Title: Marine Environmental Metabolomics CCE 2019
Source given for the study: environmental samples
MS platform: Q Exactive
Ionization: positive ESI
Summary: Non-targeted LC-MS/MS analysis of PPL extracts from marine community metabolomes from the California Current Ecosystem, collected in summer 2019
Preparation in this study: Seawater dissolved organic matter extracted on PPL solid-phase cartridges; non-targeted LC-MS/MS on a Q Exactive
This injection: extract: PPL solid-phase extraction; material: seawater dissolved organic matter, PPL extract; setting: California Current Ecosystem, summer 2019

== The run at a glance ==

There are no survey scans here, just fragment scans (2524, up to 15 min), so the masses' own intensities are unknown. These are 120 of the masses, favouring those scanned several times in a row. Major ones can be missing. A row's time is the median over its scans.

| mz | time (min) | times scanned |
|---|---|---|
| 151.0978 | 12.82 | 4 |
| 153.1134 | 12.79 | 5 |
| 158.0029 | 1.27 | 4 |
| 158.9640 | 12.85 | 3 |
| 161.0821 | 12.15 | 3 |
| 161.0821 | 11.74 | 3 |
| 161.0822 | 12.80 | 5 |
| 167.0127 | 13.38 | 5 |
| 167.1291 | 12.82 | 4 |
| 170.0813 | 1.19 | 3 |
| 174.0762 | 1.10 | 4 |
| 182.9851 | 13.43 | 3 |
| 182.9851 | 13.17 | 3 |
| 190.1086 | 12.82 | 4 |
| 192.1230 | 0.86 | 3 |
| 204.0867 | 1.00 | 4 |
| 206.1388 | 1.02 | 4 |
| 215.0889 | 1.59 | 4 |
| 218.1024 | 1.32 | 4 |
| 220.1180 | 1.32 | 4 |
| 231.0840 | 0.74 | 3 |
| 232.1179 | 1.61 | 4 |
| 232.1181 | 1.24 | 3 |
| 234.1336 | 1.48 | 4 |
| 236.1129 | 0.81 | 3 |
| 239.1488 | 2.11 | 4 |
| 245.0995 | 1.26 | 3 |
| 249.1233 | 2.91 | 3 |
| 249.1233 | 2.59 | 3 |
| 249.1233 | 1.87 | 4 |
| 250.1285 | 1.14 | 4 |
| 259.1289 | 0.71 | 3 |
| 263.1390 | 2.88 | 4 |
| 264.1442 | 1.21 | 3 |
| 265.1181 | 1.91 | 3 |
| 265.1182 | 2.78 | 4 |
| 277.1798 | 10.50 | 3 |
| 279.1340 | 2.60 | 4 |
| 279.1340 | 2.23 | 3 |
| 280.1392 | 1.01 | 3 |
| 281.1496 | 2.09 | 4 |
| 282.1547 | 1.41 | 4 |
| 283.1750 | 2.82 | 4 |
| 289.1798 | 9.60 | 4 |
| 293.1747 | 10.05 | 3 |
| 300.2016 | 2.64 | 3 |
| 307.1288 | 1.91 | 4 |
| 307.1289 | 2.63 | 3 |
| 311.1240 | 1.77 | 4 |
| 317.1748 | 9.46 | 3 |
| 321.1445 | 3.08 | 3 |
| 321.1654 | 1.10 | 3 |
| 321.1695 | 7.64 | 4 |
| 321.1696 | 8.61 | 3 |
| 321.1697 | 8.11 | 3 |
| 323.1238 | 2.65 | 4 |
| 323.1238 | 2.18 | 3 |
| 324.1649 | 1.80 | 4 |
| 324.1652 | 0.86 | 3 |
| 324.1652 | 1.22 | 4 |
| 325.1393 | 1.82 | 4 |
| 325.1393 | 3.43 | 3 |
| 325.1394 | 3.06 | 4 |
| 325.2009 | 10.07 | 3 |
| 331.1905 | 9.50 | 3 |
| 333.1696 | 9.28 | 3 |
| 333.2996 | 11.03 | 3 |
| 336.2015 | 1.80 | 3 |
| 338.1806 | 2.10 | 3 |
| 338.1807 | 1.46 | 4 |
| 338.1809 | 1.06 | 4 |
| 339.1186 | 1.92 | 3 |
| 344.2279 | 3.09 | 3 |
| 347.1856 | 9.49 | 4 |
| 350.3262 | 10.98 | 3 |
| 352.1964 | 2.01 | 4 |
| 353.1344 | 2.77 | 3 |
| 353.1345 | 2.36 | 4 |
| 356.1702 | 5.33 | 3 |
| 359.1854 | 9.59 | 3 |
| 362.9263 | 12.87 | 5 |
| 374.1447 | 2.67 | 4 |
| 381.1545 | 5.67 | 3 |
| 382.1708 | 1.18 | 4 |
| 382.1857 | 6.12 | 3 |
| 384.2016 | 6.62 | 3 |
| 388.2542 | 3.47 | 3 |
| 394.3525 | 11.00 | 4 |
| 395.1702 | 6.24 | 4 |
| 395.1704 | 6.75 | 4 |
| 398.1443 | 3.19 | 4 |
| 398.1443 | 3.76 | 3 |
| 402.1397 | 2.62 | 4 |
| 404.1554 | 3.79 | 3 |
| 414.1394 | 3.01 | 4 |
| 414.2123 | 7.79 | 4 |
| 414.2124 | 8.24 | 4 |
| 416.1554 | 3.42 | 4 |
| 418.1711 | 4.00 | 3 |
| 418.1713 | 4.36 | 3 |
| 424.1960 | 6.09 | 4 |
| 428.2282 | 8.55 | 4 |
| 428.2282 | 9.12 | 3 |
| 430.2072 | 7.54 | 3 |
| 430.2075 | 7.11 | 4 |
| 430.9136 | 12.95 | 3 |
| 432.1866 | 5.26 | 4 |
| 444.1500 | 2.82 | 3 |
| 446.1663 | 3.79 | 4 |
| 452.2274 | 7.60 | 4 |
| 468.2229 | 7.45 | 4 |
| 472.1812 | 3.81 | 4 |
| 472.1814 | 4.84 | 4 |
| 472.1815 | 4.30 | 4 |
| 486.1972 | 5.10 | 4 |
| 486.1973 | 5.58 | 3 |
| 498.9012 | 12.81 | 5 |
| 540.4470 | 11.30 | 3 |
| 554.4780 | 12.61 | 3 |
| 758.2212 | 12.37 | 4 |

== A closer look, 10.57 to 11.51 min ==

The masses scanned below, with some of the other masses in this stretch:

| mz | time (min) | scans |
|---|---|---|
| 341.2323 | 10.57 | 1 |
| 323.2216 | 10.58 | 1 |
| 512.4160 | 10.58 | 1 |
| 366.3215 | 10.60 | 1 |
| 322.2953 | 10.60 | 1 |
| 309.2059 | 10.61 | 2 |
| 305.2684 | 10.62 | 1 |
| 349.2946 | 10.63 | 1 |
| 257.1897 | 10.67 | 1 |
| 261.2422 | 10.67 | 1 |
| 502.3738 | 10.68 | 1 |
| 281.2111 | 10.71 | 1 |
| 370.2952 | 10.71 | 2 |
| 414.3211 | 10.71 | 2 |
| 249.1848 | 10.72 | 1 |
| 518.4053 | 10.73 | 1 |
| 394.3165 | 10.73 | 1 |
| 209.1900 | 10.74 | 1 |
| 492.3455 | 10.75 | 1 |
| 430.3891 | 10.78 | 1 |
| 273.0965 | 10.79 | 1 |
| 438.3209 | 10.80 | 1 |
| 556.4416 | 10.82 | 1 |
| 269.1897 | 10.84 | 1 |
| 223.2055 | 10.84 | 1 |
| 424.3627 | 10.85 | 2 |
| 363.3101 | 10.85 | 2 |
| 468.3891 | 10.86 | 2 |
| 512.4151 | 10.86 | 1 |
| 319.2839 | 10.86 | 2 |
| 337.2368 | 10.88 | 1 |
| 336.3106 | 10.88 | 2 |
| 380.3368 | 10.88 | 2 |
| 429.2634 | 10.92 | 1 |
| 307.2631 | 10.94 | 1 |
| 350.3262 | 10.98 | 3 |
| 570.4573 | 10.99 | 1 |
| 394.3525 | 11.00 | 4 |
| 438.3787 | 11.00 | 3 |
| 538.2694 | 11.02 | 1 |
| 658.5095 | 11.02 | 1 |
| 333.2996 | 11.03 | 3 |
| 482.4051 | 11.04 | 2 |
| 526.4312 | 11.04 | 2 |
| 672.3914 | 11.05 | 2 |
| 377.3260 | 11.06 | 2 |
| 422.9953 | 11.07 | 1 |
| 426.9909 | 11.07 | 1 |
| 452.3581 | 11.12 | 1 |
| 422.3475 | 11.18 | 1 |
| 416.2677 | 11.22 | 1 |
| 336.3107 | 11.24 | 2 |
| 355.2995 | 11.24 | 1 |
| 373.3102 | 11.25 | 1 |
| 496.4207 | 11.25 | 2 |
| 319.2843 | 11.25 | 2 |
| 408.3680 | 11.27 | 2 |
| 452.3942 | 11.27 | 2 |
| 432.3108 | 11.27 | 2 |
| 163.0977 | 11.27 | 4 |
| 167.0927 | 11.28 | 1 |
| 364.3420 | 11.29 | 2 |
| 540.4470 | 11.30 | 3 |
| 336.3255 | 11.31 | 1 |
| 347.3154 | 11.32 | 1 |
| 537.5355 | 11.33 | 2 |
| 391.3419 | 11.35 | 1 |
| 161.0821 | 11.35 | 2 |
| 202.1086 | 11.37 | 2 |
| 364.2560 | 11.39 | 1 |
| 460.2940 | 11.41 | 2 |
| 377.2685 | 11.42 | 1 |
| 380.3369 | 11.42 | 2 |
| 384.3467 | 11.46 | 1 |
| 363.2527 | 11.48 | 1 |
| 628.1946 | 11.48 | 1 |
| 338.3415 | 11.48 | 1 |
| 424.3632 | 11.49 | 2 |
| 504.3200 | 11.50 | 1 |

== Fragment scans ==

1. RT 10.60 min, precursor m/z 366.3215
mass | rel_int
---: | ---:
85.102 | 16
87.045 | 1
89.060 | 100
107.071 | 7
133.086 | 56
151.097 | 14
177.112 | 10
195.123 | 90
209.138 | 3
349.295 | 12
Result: C19H44NO5+; most likely C19H40O5 as [M+NH4]+. No structure assigned. Confidence 0.99. Likely class: Organooxygen compounds.
Peak assignments: 85.102 = C6H13+; 107.071 = C4H11O3+; 151.097 = C6H15O4+; 195.123 = C8H19O5+; 349.295 = C19H41O5+ (NH3 lost)
Candidates for C19H40O5 [M+NH4]+, with the chance of each: 0.49 2-[2-[2-(2-undecoxyethoxy)ethoxy]ethoxy]ethanol, CCCCCCCCCCCOCCOCCOCCOCCO; 0.51 not listed

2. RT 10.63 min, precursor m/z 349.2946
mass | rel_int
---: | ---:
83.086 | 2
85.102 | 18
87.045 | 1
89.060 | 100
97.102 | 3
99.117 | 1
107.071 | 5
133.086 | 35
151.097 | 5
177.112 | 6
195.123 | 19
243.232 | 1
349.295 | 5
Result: Appears at about the same time as scan 1, and together they fit one molecule, C19H40O5, as [M+NH4]+ there and [M+H]+ here. The ion is then C19H41O5+.
Peak assignments: 85.102 = C6H13+; 107.071 = C4H11O3+; 151.097 = C6H15O4+; 195.123 = C8H19O5+; 349.295 = C19H41O5+ precursor
Candidates for C19H40O5 [M+H]+, with the chance of each: 0.43 2-[2-[2-(2-undecoxyethoxy)ethoxy]ethoxy]ethanol, CCCCCCCCCCCOCCOCCOCCOCCO; 0.06 2-[2-[2-[2-(3-methyldecoxy)ethoxy]ethoxy]ethoxy]ethanol, CCCCCCCC(C)CCOCCOCCOCCOCCO; 0.05 2-[2-[2-[2-(2-methyldecoxy)ethoxy]ethoxy]ethoxy]ethanol, CCCCCCCCC(C)COCCOCCOCCOCCO; 0.04 2-[2-[2-[2-(9-methyldecoxy)ethoxy]ethoxy]ethoxy]ethanol, CC(C)CCCCCCCCOCCOCCOCCOCCO; 0.03 2-[2-[2-[2-(4-methyldecoxy)ethoxy]ethoxy]ethoxy]ethanol, CCCCCCC(C)CCCOCCOCCOCCOCCO; 0.39 not listed

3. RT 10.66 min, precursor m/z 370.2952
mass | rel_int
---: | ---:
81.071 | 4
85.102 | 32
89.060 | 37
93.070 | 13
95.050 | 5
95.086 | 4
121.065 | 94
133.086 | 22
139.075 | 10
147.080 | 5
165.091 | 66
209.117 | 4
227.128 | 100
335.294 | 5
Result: C21H40NO4+; most likely C21H36O4 as [M+NH4]+. No structure assigned. Confidence 0.99. Likely class: Phenol ethers.
Peak assignments: 85.102 = C6H13+; 93.070 = C7H9+; 95.050 = C6H7O+; 95.086 = C7H11+; 121.065 = C8H9O+; 139.075 = C8H11O2+; 147.080 = C10H11O+; 165.091 = C10H13O2+; 227.128 = C12H19O4+
Candidates for C21H36O4 [M+NH4]+, with the chance of each: 0.29 CCCCCCC(C)(C)c1ccc(OCCOCCOCCO)cc1; 0.71 not listed

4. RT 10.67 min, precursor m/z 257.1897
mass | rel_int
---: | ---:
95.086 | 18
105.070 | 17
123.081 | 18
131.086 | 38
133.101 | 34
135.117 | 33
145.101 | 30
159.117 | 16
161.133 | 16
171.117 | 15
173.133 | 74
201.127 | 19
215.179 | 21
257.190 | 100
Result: Composition C18H25O+; not identified further. Confidence 1.00.
Peak assignments: 95.086 = C7H11+; 105.070 = C8H9+; 123.081 = C8H11O+; 131.086 = C10H11+; 133.101 = C10H13+; 135.117 = C10H15+; 145.101 = C11H13+; 159.117 = C12H15+ (C6H10O lost); 161.133 = C12H17+ (C6H8O lost); 171.117 = C13H15+ (C5H10O lost); 173.133 = C13H17+ (C5H8O lost); 201.127 = C14H17O+ (C4H8 lost); 215.179 = C16H23+ (C2H2O lost); 257.190 = C18H25O+ precursor

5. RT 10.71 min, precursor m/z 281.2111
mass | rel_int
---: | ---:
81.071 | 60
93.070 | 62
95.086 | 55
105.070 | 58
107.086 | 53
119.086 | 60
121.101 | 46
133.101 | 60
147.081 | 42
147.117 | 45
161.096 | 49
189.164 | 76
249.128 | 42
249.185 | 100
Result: Composition C17H29O3+; not identified further. Confidence 1.00.
Peak assignments: 81.071 = C6H9+; 93.070 = C7H9+; 95.086 = C7H11+; 105.070 = C8H9+; 107.086 = C8H11+; 119.086 = C9H11+; 121.101 = C9H13+; 133.101 = C10H13+; 147.081 = C10H11O+; 147.117 = C11H15+; 189.164 = C14H21+ (C3H8O3 lost); 249.185 = C16H25O2+ (CH4O lost)

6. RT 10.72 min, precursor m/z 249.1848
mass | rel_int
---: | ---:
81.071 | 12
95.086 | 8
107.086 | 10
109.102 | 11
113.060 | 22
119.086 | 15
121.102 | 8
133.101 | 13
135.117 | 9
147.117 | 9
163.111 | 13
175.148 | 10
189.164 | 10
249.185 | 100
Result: Composition C16H25O2+; not identified further. Confidence 1.00.
Peak assignments: 81.071 = C6H9+; 95.086 = C7H11+; 107.086 = C8H11+; 109.102 = C8H13+; 113.060 = C6H9O2+; 119.086 = C9H11+; 121.102 = C9H13+; 133.101 = C10H13+; 135.117 = C10H15+; 147.117 = C11H15+; 163.111 = C11H15O+ (C5H10O lost); 175.148 = C13H19+ (C3H6O2 lost); 189.164 = C14H21+ (C2H4O2 lost); 249.185 = C16H25O2+ precursor

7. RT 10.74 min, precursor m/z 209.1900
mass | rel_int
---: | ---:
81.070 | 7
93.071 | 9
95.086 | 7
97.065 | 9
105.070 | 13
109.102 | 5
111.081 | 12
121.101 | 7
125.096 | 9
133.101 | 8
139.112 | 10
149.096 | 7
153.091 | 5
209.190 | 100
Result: Composition C14H25O+; not identified further. Confidence 1.00.
Peak assignments: 81.070 = C6H9+; 93.071 = C7H9+; 95.086 = C7H11+; 97.065 = C6H9O+; 105.070 = C8H9+; 109.102 = C8H13+; 111.081 = C7H11O+ (C7H14 lost); 121.101 = C9H13+ (C5H12O lost); 125.096 = C8H13O+ (C6H12 lost); 139.112 = C9H15O+ (C5H10 lost); 209.190 = C14H25O+ precursor

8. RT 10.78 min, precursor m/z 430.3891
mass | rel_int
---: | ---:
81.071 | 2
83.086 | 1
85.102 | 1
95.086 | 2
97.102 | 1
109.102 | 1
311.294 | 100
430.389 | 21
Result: Composition C25H52NO4+; not identified further. Confidence 0.93. Likely class: Fatty Acyls.
Peak assignments: 311.294 = C20H39O2+; 430.389 = C25H52NO4+ precursor

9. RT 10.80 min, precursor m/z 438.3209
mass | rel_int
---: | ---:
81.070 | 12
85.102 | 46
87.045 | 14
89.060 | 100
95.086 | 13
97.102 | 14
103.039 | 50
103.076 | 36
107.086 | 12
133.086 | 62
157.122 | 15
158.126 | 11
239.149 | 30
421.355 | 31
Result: Composition C25H44NO5+; not identified further. Confidence 0.91.
Peak assignments: 81.070 = C6H9+; 85.102 = C6H13+; 87.045 = C4H7O2+; 95.086 = C7H11+; 97.102 = C7H13+; 103.039 = C4H7O3+; 103.076 = C5H11O2+; 107.086 = C8H11+; 157.122 = C9H17O2+

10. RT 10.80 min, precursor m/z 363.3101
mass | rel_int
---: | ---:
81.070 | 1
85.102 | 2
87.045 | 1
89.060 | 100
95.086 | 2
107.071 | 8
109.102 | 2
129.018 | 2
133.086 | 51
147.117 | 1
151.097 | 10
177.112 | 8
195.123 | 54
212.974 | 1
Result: C20H43O5+; most likely C20H42O5 as [M+H]+. No structure assigned. Confidence 0.98. Likely class: Organooxygen compounds.
Peak assignments: 107.071 = C4H11O3+; 151.097 = C6H15O4+; 195.123 = C8H19O5+

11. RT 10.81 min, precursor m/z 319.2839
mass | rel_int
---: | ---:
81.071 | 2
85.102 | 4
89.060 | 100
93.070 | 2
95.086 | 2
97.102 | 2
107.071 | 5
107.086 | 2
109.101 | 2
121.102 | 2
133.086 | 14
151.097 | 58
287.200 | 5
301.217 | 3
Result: Tentative: Triethylene Glycol Monododecyl Ether (C18H38O4, [M+H]+), CCCCCCCCCCCCOCCOCCOCCO, or a close isomer. Chain isomers are possible.
Peak assignments: 85.102 = C6H13+; 97.102 = C7H13+; 107.071 = C4H11O3+; 151.097 = C6H15O4+

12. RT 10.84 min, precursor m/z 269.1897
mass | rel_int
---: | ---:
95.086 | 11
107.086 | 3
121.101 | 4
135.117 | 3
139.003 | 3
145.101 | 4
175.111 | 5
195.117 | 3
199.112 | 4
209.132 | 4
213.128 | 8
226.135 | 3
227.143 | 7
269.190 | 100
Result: Composition C19H25O+; not identified further. Confidence 1.00.
Peak assignments: 95.086 = C7H11+; 107.086 = C8H11+; 121.101 = C9H13+; 135.117 = C10H15+; 145.101 = C11H13+; 175.111 = C12H15O+ (C7H10 lost); 195.117 = C15H15+ (C4H10O lost); 199.112 = C14H15O+ (C5H10 lost); 209.132 = C16H17+ (C3H8O lost); 213.128 = C15H17O+ (C4H8 lost); 226.135 = C16H18O+•; 227.143 = C16H19O+ (C3H6 lost); 269.190 = C19H25O+ precursor

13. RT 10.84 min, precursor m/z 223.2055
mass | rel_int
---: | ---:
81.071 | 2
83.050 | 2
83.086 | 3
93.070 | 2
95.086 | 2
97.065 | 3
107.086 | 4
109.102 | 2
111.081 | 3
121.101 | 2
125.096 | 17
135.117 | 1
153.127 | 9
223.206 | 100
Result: Composition C15H27O+; not identified further. Confidence 1.00.
Peak assignments: 81.071 = C6H9+; 83.050 = C5H7O+; 83.086 = C6H11+; 93.070 = C7H9+; 95.086 = C7H11+; 97.065 = C6H9O+; 107.086 = C8H11+; 109.102 = C8H13+; 111.081 = C7H11O+; 121.101 = C9H13+; 125.096 = C8H13O+ (C7H14 lost); 135.117 = C10H15+ (C5H12O lost); 153.127 = C10H17O+ (C5H10 lost); 223.206 = C15H27O+ precursor

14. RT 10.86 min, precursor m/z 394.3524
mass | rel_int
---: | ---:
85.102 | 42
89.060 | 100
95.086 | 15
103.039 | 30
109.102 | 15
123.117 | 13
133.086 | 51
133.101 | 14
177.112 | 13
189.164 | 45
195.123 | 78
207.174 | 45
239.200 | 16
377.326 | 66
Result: C21H48NO5+; most likely C21H44O5 as [M+NH4]+. No structure assigned. Confidence 0.92. Likely class: Organooxygen compounds.
Peak assignments: 85.102 = C6H13+; 95.086 = C7H11+; 103.039 = C4H7O3+; 109.102 = C8H13+; 123.117 = C9H15+; 133.101 = C10H13+; 189.164 = C14H21+; 195.123 = C8H19O5+; 207.174 = C14H23O+; 377.326 = C21H45O5+ (NH3 lost)
Candidates for C21H44O5 [M+NH4]+, with the chance of each: 0.39 2-[2-[2-(2-tridecoxyethoxy)ethoxy]ethoxy]ethanol, CCCCCCCCCCCCCOCCOCCOCCOCCO; 0.11 2-[2-[2-[2-(11-methyldodecoxy)ethoxy]ethoxy]ethoxy]ethanol, CC(C)CCCCCCCCCCOCCOCCOCCOCCO; 0.03 CCCCCCCCCC(C)CCOCCOCCOCCOCCO (in silico); 0.47 not listed

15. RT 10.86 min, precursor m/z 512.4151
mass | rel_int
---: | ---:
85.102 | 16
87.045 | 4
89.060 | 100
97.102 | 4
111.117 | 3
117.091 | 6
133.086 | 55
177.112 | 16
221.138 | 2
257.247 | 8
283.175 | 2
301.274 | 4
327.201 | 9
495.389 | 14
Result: Level 3: related to the [M+NH4]+ ion of Polidocanol, CCCCCCCCCCCCOCCOCCOCCOCCOCCOCCOCCOCCOCCO, with -C4H8O2 (-88.0524 Da). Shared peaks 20, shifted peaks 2. Likely C26H54O8, observed as [M+NH4]+. Treat the relationship as a lead only.
Peak assignments: 85.102 = C6H13+; 87.045 = C4H7O2+; 89.060 = C4H9O2+; 97.102 = C7H13+; 111.117 = C8H15+; 117.091 = C6H13O2+; 133.086 = C6H13O3+; 177.112 = C8H17O4+; 257.247 = C16H33O2+; 283.175 = C12H27O7+

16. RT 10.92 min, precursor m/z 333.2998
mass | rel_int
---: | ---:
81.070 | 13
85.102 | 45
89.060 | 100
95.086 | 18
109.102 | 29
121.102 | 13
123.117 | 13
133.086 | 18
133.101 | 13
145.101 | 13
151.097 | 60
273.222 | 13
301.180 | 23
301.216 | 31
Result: C19H41O4+; most likely C19H40O4 as [M+H]+. No structure assigned. Confidence 0.90. Likely class: Organooxygen compounds.
Peak assignments: 81.070 = C6H9+; 85.102 = C6H13+; 95.086 = C7H11+; 109.102 = C8H13+; 121.102 = C9H13+; 123.117 = C9H15+; 133.101 = C10H13+; 151.097 = C6H15O4+
Candidates for C19H40O4 [M+H]+, with the chance of each: 0.51 2-[2-(2-tridecoxyethoxy)ethoxy]ethanol, CCCCCCCCCCCCCOCCOCCOCCO; 0.49 not listed

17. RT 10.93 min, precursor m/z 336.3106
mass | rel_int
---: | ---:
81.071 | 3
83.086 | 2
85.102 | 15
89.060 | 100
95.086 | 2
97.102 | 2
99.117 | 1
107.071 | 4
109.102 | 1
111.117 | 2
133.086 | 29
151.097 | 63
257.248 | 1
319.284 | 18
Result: Comes out with scan 11, and the two masses fit one molecule, C18H38O4, as [M+H]+ there and [M+NH4]+ here. Likely Triethylene Glycol Monododecyl Ether, CCCCCCCCCCCCOCCOCCOCCO or a close isomer (C18H38O4, [M+NH4]+). Confidence 0.72. Likely class: Organooxygen compounds.
Peak assignments: 85.102 = C6H13+; 107.071 = C4H11O3+; 151.097 = C6H15O4+

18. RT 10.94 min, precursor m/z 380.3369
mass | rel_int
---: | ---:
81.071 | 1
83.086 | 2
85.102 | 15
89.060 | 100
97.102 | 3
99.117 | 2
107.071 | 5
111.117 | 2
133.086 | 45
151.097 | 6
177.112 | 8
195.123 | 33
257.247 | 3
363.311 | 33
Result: Comes out with scan 10, and the two masses fit one molecule, C20H42O5, as [M+H]+ there and [M+NH4]+ here. Likely 3,6,9,12-Tetraoxatetracosan-1-ol, CCCCCCCCCCCCOCCOCCOCCOCCO or a close isomer (C20H42O5, [M+NH4]+). Confidence 0.83. Likely class: Organooxygen compounds.
Peak assignments: 85.102 = C6H13+; 107.071 = C4H11O3+; 151.097 = C6H15O4+; 195.123 = C8H19O5+; 363.311 = C20H43O5+ (NH3 lost)

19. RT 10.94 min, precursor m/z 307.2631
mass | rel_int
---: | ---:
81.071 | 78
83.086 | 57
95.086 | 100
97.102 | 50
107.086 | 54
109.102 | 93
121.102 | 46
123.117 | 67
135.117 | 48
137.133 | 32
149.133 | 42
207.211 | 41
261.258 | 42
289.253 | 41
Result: Composition C20H35O2+; not identified further. Confidence 1.00.
Peak assignments: 81.071 = C6H9+; 83.086 = C6H11+; 95.086 = C7H11+; 97.102 = C7H13+; 107.086 = C8H11+; 109.102 = C8H13+; 121.102 = C9H13+; 123.117 = C9H15+; 135.117 = C10H15+; 137.133 = C10H17+; 149.133 = C11H17+; 207.211 = C15H27+; 261.258 = C19H33+ (CH2O2 lost); 289.253 = C20H33O+ (H2O lost)

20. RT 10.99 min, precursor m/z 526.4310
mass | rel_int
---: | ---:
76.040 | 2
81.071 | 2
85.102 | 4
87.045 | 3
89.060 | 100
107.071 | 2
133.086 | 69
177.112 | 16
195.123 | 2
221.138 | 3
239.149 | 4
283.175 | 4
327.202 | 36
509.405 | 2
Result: C27H60NO8+; most likely C27H56O8 as [M+NH4]+. No structure assigned. Confidence 0.99. Likely class: Organooxygen compounds.
Peak assignments: 327.202 = C14H31O8+
Candidates for C27H56O8 [M+NH4]+, with the chance of each: 0.19 CCCCCCCCCCCCCOCCOCCOCCOCCOCCOCCOCCO; 0.10 CCCCCCCCCCCC(C)OCCOCCOCCOCCOCCOCCOCCO (in silico); 0.71 not listed

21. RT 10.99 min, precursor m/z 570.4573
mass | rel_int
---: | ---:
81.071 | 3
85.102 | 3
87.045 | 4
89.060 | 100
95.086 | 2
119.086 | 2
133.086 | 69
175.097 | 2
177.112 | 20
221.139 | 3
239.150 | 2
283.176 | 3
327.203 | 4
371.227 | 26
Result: C29H64NO9+; most likely C29H60O9 as [M+NH4]+. No structure assigned. Confidence 0.95. Likely class: Organooxygen compounds.
Peak assignments: 87.045 = C4H7O2+; 89.060 = C4H9O2+; 133.086 = C6H13O3+; 177.112 = C8H17O4+
Candidates for C29H60O9 [M+NH4]+, with the chance of each: 0.26 CCCCCCCCCCCC(C)OCCOCCOCCOCCOCCOCCOCCOCCO; 0.14 CCCCCCCCCCCCCOCCOCCOCCOCCOCCOCCOCCOCCO; 0.04 CCCCCCCCCCC(CC)OCCOCCOCCOCCOCCOCCOCCOCCO (in silico); 0.03 CCCCCCC(CCCCCC)OCCOCCOCCOCCOCCOCCOCCOCCO (in silico); 0.53 not listed

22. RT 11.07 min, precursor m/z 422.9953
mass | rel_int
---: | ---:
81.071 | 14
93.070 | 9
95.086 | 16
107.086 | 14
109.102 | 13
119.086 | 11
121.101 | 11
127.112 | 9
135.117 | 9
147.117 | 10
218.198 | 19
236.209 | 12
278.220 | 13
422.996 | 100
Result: Low-mass fragments fit 147.117 C11H15+, 135.117 C10H15+, 127.112 C8H15O+, 121.101 C9H13+, 119.086 C9H11+, 109.102 C8H13+, 107.086 C8H11+, 95.086 C7H11+, 93.070 C7H9+, 81.071 C6H9+.

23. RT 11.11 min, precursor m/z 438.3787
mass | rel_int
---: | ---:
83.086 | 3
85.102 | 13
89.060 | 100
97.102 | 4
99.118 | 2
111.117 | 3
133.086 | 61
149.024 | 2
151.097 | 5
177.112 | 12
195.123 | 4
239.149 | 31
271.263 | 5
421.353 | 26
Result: C23H52NO6+; most likely C23H48O6 as [M+NH4]+. No structure assigned. Confidence 0.99. Likely class: Organooxygen compounds.
Peak assignments: 85.102 = C6H13+; 151.097 = C6H15O4+; 239.149 = C10H23O6+; 421.353 = C23H49O6+ (NH3 lost)

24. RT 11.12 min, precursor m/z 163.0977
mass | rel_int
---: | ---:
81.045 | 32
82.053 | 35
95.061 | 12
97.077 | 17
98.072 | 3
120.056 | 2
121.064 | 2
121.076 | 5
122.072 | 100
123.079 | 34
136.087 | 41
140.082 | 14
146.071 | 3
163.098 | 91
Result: Composition C8H11N4+; not identified further. Confidence 1.00.
Peak assignments: 81.045 = C4H5N2+ (C4H6N2 lost); 95.061 = C5H7N2+ (C3H4N2 lost); 97.077 = C5H9N2+ (C3H2N2 lost); 121.076 = C7H9N2+ (CH2N2 lost); 122.072 = C6H8N3+ (C2H3N lost); 123.079 = C6H9N3+•; 136.087 = C7H10N3+ (HCN lost); 163.098 = C8H11N4+ precursor

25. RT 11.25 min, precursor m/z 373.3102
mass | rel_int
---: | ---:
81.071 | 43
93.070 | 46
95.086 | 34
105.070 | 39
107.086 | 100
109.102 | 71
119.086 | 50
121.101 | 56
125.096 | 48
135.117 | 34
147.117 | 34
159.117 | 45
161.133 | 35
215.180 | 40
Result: Composition C25H41O2+; not identified further. Confidence 1.00.
Peak assignments: 81.071 = C6H9+; 93.070 = C7H9+; 95.086 = C7H11+; 105.070 = C8H9+; 107.086 = C8H11+; 109.102 = C8H13+; 119.086 = C9H11+; 121.101 = C9H13+; 125.096 = C8H13O+; 135.117 = C10H15+; 147.117 = C11H15+; 159.117 = C12H15+; 161.133 = C12H17+; 215.180 = C16H23+

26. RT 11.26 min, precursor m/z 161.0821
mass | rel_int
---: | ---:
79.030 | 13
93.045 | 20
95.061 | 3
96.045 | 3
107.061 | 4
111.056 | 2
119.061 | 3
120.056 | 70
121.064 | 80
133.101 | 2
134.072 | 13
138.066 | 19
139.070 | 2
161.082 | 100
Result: Composition C8H9N4+; not identified further. Confidence 1.00.
Peak assignments: 79.030 = C4H3N2+ (C4H6N2 lost); 93.045 = C5H5N2+ (C3H4N2 lost); 107.061 = C6H7N2+ (C2H2N2 lost); 120.056 = C6H6N3+ (C2H3N lost); 121.064 = C6H7N3+•; 134.072 = C7H8N3+ (HCN lost); 161.082 = C8H9N4+ precursor

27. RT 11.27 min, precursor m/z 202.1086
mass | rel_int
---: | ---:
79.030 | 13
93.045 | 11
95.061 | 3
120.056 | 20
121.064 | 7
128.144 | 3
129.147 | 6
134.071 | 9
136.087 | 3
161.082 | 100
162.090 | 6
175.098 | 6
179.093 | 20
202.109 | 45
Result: Composition C10H12N5+; not identified further. Confidence 0.99.
Peak assignments: 79.030 = C4H3N2+; 93.045 = C5H5N2+; 120.056 = C6H6N3+ (C4H6N2 lost); 134.071 = C7H8N3+ (C3H4N2 lost); 161.082 = C8H9N4+ (C2H3N lost); 175.098 = C9H11N4+ (HCN lost); 202.109 = C10H12N5+ precursor

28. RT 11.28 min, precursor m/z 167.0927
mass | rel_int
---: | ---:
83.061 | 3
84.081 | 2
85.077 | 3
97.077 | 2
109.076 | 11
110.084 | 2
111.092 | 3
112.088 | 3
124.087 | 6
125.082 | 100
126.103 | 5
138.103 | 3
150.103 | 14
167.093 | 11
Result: C7H11N4O+; most likely C7H10N4O as [M+H]+. No structure assigned. Confidence 0.91. Likely class: Organonitrogen compounds.
Peak assignments: 109.076 = C6H9N2+ (CH2N2O lost); 124.087 = C6H10N3+ (HNCO lost); 125.082 = C5H9N4+ (C2H2O lost); 167.093 = C7H11N4O+ precursor
Candidates for C7H10N4O [M+H]+, with the chance of each: 0.09 CC(=O)Nc1nc(C)nc(C)n1 (in silico); 0.05 CC(=O)Nc1nnc(C)c(C)n1 (in silico); 0.04 N-(4-amino-2-methylpyrimidin-5-yl)acetamide, CC(=O)Nc1cnc(C)nc1N; 0.82 not listed

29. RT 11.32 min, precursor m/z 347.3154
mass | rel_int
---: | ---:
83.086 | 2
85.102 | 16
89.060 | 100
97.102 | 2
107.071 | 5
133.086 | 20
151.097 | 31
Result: Composition C20H43O4+; not identified further. Confidence 1.00. Likely class: Organooxygen compounds.
Peak assignments: 85.102 = C6H13+; 107.071 = C4H11O3+; 151.097 = C6H15O4+

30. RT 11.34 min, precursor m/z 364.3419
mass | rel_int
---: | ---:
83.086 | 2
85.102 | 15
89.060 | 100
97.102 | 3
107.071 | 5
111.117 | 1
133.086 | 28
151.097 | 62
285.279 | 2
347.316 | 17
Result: Tentatively 2-[2-(2-tetradecoxyethoxy)ethoxy]ethanol, CCCCCCCCCCCCCCOCCOCCOCCO or a related isomer (C20H42O4, [M+NH4]+). Confidence 0.61. Likely class: Organooxygen compounds.
Peak assignments: 85.102 = C6H13+; 107.071 = C4H11O3+; 151.097 = C6H15O4+; 347.316 = C20H43O4+ (NH3 lost)

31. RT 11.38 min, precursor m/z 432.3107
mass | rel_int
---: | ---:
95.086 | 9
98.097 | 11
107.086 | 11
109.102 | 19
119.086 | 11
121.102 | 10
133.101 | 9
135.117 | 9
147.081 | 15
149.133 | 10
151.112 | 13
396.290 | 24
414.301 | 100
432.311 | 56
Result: Composition C26H42NO4+; not identified further. Confidence 1.00.
Peak assignments: 95.086 = C7H11+; 98.097 = C6H12N+; 107.086 = C8H11+; 109.102 = C8H13+; 119.086 = C9H11+; 121.102 = C9H13+; 133.101 = C10H13+; 135.117 = C10H15+; 147.081 = C10H11O+; 149.133 = C11H17+; 151.112 = C10H15O+; 396.290 = C26H38NO2+ (2 H2O lost); 414.301 = C26H40NO3+ (H2O lost); 432.311 = C26H42NO4+ precursor

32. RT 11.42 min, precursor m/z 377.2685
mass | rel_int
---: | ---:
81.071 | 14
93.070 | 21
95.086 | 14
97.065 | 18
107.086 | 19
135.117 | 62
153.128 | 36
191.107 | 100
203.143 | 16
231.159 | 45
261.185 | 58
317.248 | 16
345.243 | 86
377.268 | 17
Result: C23H37O4+; most likely C23H36O4 as [M+H]+. No structure assigned. Confidence 0.95.
Peak assignments: 81.071 = C6H9+; 93.070 = C7H9+; 95.086 = C7H11+; 97.065 = C6H9O+; 107.086 = C8H11+; 135.117 = C10H15+; 153.128 = C10H17O+; 191.107 = C12H15O2+; 203.143 = C14H19O+; 231.159 = C12H23O4+; 261.185 = C17H25O2+; 317.248 = C21H33O2+ (C2H4O2 lost); 345.243 = C22H33O3+ (CH4O lost); 377.268 = C23H37O4+ precursor

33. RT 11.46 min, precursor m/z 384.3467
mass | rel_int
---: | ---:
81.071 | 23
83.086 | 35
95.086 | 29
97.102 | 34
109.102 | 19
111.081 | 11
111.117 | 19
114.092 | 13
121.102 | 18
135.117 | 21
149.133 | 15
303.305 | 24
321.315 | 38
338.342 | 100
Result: C23H46NO3+; most likely C23H45NO3 as [M+H]+. No structure assigned. Confidence 0.98.
Peak assignments: 81.071 = C6H9+; 83.086 = C6H11+; 95.086 = C7H11+; 97.102 = C7H13+; 109.102 = C8H13+; 111.081 = C7H11O+; 111.117 = C8H15+; 114.092 = C6H12NO+; 121.102 = C9H13+; 135.117 = C10H15+; 149.133 = C11H17+; 303.305 = C22H39+; 321.315 = C22H41O+ (CH5NO2 lost); 338.342 = C22H44NO+ (CH2O2 lost)
Candidates for C23H45NO3 [M+H]+, with the chance of each: 0.14 23-amino-23-oxotricosanoic acid, NC(=O)CCCCCCCCCCCCCCCCCCCCCC(=O)O; 0.86 not listed

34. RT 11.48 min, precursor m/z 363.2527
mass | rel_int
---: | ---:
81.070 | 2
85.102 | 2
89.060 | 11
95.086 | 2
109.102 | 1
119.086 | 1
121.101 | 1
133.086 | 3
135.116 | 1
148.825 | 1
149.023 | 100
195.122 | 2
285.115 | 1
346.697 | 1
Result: Composition C22H35O4+; not identified further. Confidence 0.99. Likely class: Benzene and substituted derivatives.
Peak assignments: 149.023 = C8H5O3+

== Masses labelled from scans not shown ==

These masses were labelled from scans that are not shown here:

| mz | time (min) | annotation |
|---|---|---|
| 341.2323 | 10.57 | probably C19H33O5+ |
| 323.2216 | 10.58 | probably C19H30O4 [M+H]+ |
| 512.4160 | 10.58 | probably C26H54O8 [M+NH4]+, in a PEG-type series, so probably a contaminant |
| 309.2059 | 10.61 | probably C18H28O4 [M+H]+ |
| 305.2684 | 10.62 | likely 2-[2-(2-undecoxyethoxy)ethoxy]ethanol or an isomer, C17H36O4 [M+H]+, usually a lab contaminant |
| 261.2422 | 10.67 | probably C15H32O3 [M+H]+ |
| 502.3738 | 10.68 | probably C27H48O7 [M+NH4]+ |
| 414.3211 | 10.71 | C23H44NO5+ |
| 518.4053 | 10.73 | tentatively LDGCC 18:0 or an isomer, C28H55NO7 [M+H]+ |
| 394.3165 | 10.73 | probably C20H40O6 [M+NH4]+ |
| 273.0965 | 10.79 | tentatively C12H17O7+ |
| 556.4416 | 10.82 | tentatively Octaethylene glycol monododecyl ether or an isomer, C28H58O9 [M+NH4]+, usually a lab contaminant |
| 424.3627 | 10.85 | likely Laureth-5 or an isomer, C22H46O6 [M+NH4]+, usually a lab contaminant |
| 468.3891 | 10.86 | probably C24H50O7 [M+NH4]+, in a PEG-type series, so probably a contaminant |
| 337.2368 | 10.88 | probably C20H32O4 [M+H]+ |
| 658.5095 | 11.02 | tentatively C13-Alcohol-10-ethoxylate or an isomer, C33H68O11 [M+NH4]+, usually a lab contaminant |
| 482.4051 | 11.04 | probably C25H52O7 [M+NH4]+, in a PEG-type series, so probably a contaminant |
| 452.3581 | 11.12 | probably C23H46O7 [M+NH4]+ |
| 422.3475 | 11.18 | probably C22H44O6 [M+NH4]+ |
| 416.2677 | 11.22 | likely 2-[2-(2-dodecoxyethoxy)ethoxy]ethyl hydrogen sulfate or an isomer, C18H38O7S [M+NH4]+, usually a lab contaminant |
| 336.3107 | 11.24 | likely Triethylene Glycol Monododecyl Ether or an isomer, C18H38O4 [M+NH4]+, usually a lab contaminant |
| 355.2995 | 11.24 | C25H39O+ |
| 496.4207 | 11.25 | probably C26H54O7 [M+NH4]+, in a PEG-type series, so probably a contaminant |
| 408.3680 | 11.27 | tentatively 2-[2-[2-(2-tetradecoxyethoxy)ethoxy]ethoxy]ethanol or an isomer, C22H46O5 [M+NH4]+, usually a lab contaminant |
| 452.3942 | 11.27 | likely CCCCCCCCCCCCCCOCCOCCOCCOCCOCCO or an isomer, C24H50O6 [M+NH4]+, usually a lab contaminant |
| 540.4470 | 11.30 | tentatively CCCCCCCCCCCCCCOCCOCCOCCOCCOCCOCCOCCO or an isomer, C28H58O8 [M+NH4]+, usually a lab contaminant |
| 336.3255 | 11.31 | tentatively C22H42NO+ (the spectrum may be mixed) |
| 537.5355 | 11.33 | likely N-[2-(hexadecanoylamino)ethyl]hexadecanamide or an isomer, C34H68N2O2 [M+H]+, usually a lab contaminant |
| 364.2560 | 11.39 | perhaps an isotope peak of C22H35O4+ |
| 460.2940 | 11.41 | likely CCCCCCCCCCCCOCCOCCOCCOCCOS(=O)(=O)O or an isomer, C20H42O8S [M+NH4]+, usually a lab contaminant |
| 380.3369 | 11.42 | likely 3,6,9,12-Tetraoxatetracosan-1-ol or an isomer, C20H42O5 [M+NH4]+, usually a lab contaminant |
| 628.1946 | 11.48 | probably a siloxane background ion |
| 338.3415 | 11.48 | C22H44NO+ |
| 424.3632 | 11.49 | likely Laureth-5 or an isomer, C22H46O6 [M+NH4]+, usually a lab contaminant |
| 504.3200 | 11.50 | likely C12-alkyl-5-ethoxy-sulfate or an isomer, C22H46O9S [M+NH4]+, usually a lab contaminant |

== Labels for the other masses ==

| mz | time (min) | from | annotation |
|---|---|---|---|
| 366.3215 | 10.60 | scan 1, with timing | probably [M+NH4]+ of the molecule that gives 349.2946 (C19H40O5) |
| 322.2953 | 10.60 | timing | probably [M+NH4]+ of the molecule that gives 305.2684 (likely 2-[2-(2-undecoxyethoxy)ethoxy]ethanol or an isomer), usually a lab contaminant |
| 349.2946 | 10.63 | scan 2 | probably C19H40O5 [M+H]+ |
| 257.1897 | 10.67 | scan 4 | C18H25O+ |
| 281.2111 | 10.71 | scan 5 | C17H29O3+ |
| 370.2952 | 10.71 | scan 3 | probably C21H36O4 [M+NH4]+ |
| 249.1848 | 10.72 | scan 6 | C16H25O2+ |
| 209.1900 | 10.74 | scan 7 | C14H25O+ |
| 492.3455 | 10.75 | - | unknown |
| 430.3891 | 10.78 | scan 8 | C25H52NO4+ |
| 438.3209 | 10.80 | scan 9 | C25H44NO5+ |
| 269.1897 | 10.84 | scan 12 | C19H25O+ |
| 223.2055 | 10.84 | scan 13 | C15H27O+ |
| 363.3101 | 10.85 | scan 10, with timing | probably [M+H]+ of the molecule that gives 380.3368 (likely 3,6,9,12-Tetraoxatetracosan-1-ol or an isomer), usually a lab contaminant |
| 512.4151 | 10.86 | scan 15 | probably C26H54O8 [M+NH4]+, in a PEG-type series, so probably a contaminant |
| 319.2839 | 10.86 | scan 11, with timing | probably [M+H]+ of the molecule that gives 336.3106 (likely Triethylene Glycol Monododecyl Ether or an isomer), usually a lab contaminant |
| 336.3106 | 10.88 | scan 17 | likely Triethylene Glycol Monododecyl Ether or an isomer, C18H38O4 [M+NH4]+, usually a lab contaminant |
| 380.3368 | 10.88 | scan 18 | likely 3,6,9,12-Tetraoxatetracosan-1-ol or an isomer, C20H42O5 [M+NH4]+, usually a lab contaminant |
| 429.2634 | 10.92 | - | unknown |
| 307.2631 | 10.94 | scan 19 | C20H35O2+ |
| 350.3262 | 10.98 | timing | probably [M+NH4]+ of the molecule that gives 333.2996 (C19H40O4) |
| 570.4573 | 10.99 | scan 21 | probably C29H60O9 [M+NH4]+, in a PEG-type series, so probably a contaminant |
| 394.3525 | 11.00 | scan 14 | probably C21H44O5 [M+NH4]+, in a PEG-type series, so probably a contaminant |
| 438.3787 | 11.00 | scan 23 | probably C23H48O6 [M+NH4]+, in a PEG-type series, so probably a contaminant |
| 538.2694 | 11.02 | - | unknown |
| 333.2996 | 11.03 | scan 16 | probably C19H40O4 [M+H]+ |
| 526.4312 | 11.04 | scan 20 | probably C27H56O8 [M+NH4]+, in a PEG-type series, so probably a contaminant |
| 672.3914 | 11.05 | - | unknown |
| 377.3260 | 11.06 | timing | probably [M+H]+ of the molecule that gives 394.3525 (C21H44O5), in a PEG-type series, so probably a contaminant |
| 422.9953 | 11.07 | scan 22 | unknown |
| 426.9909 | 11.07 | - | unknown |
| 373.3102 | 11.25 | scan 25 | C25H41O2+ |
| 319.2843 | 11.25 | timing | probably [M+H]+ of the molecule that gives 336.3107 (likely Triethylene Glycol Monododecyl Ether or an isomer), usually a lab contaminant |
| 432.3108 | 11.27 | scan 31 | C26H42NO4+ |
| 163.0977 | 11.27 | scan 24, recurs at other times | C8H11N4+ (perhaps background, or a peak's tail) |
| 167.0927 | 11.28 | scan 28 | probably C7H10N4O [M+H]+ |
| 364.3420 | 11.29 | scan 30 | tentatively 2-[2-(2-tetradecoxyethoxy)ethoxy]ethanol or an isomer, C20H42O4 [M+NH4]+, usually a lab contaminant |
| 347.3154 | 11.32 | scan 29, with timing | probably [M+H]+ of the molecule that gives 364.3420 (tentatively 2-[2-(2-tetradecoxyethoxy)ethoxy]ethanol or an isomer), usually a lab contaminant |
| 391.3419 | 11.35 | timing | probably [M+H]+ of the molecule that gives 408.3680 (C22H46O5), usually a lab contaminant |
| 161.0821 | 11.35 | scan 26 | C8H9N4+ |
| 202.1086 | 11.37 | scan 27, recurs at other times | C10H12N5+ (perhaps background, or a peak's tail) |
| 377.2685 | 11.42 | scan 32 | probably C23H36O4 [M+H]+ |
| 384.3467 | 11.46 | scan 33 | probably C23H45NO3 [M+H]+ |
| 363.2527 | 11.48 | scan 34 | C22H35O4+ |

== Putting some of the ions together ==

- At 10.62 min, 2 masses probably come from one molecule, likely 2-[2-(2-undecoxyethoxy)ethoxy]ethanol or an isomer (C17H36O4), usually a lab contaminant: 305.2684 [M+H]+ and 322.2953 [M+NH4]+.
- At 10.63 min, 2 masses probably come from one molecule, C19H40O5: 349.2946 [M+H]+ and 366.3215 [M+NH4]+.
- At 10.88 min, 2 masses probably come from one molecule, likely Triethylene Glycol Monododecyl Ether or an isomer (C18H38O4), usually a lab contaminant: 336.3106 [M+NH4]+ and 319.2839 [M+H]+.
- At 10.88 min, 2 masses probably come from one molecule, likely 3,6,9,12-Tetraoxatetracosan-1-ol or an isomer (C20H42O5), usually a lab contaminant: 380.3368 [M+NH4]+ and 363.3101 [M+H]+.
- At 11.00 min, 2 masses probably come from one molecule, C21H44O5, in a PEG-type series, so probably a contaminant: 394.3525 [M+NH4]+ and 377.3260 [M+H]+.
- At 11.03 min, 2 masses probably come from one molecule, C19H40O4: 333.2996 [M+H]+ and 350.3262 [M+NH4]+.
- At 11.24 min, 2 masses probably come from one molecule, likely Triethylene Glycol Monododecyl Ether or an isomer (C18H38O4), usually a lab contaminant: 336.3107 [M+NH4]+ and 319.2843 [M+H]+.
- At 11.27 min, 2 masses probably come from one molecule, tentatively 2-[2-[2-(2-tetradecoxyethoxy)ethoxy]ethoxy]ethanol or an isomer (C22H46O5), usually a lab contaminant: 408.3680 [M+NH4]+ and 391.3419 [M+H]+.
- At 11.29 min, 2 masses probably come from one molecule, tentatively 2-[2-(2-tetradecoxyethoxy)ethoxy]ethanol or an isomer (C20H42O4), usually a lab contaminant: 364.3420 [M+NH4]+ and 347.3154 [M+H]+.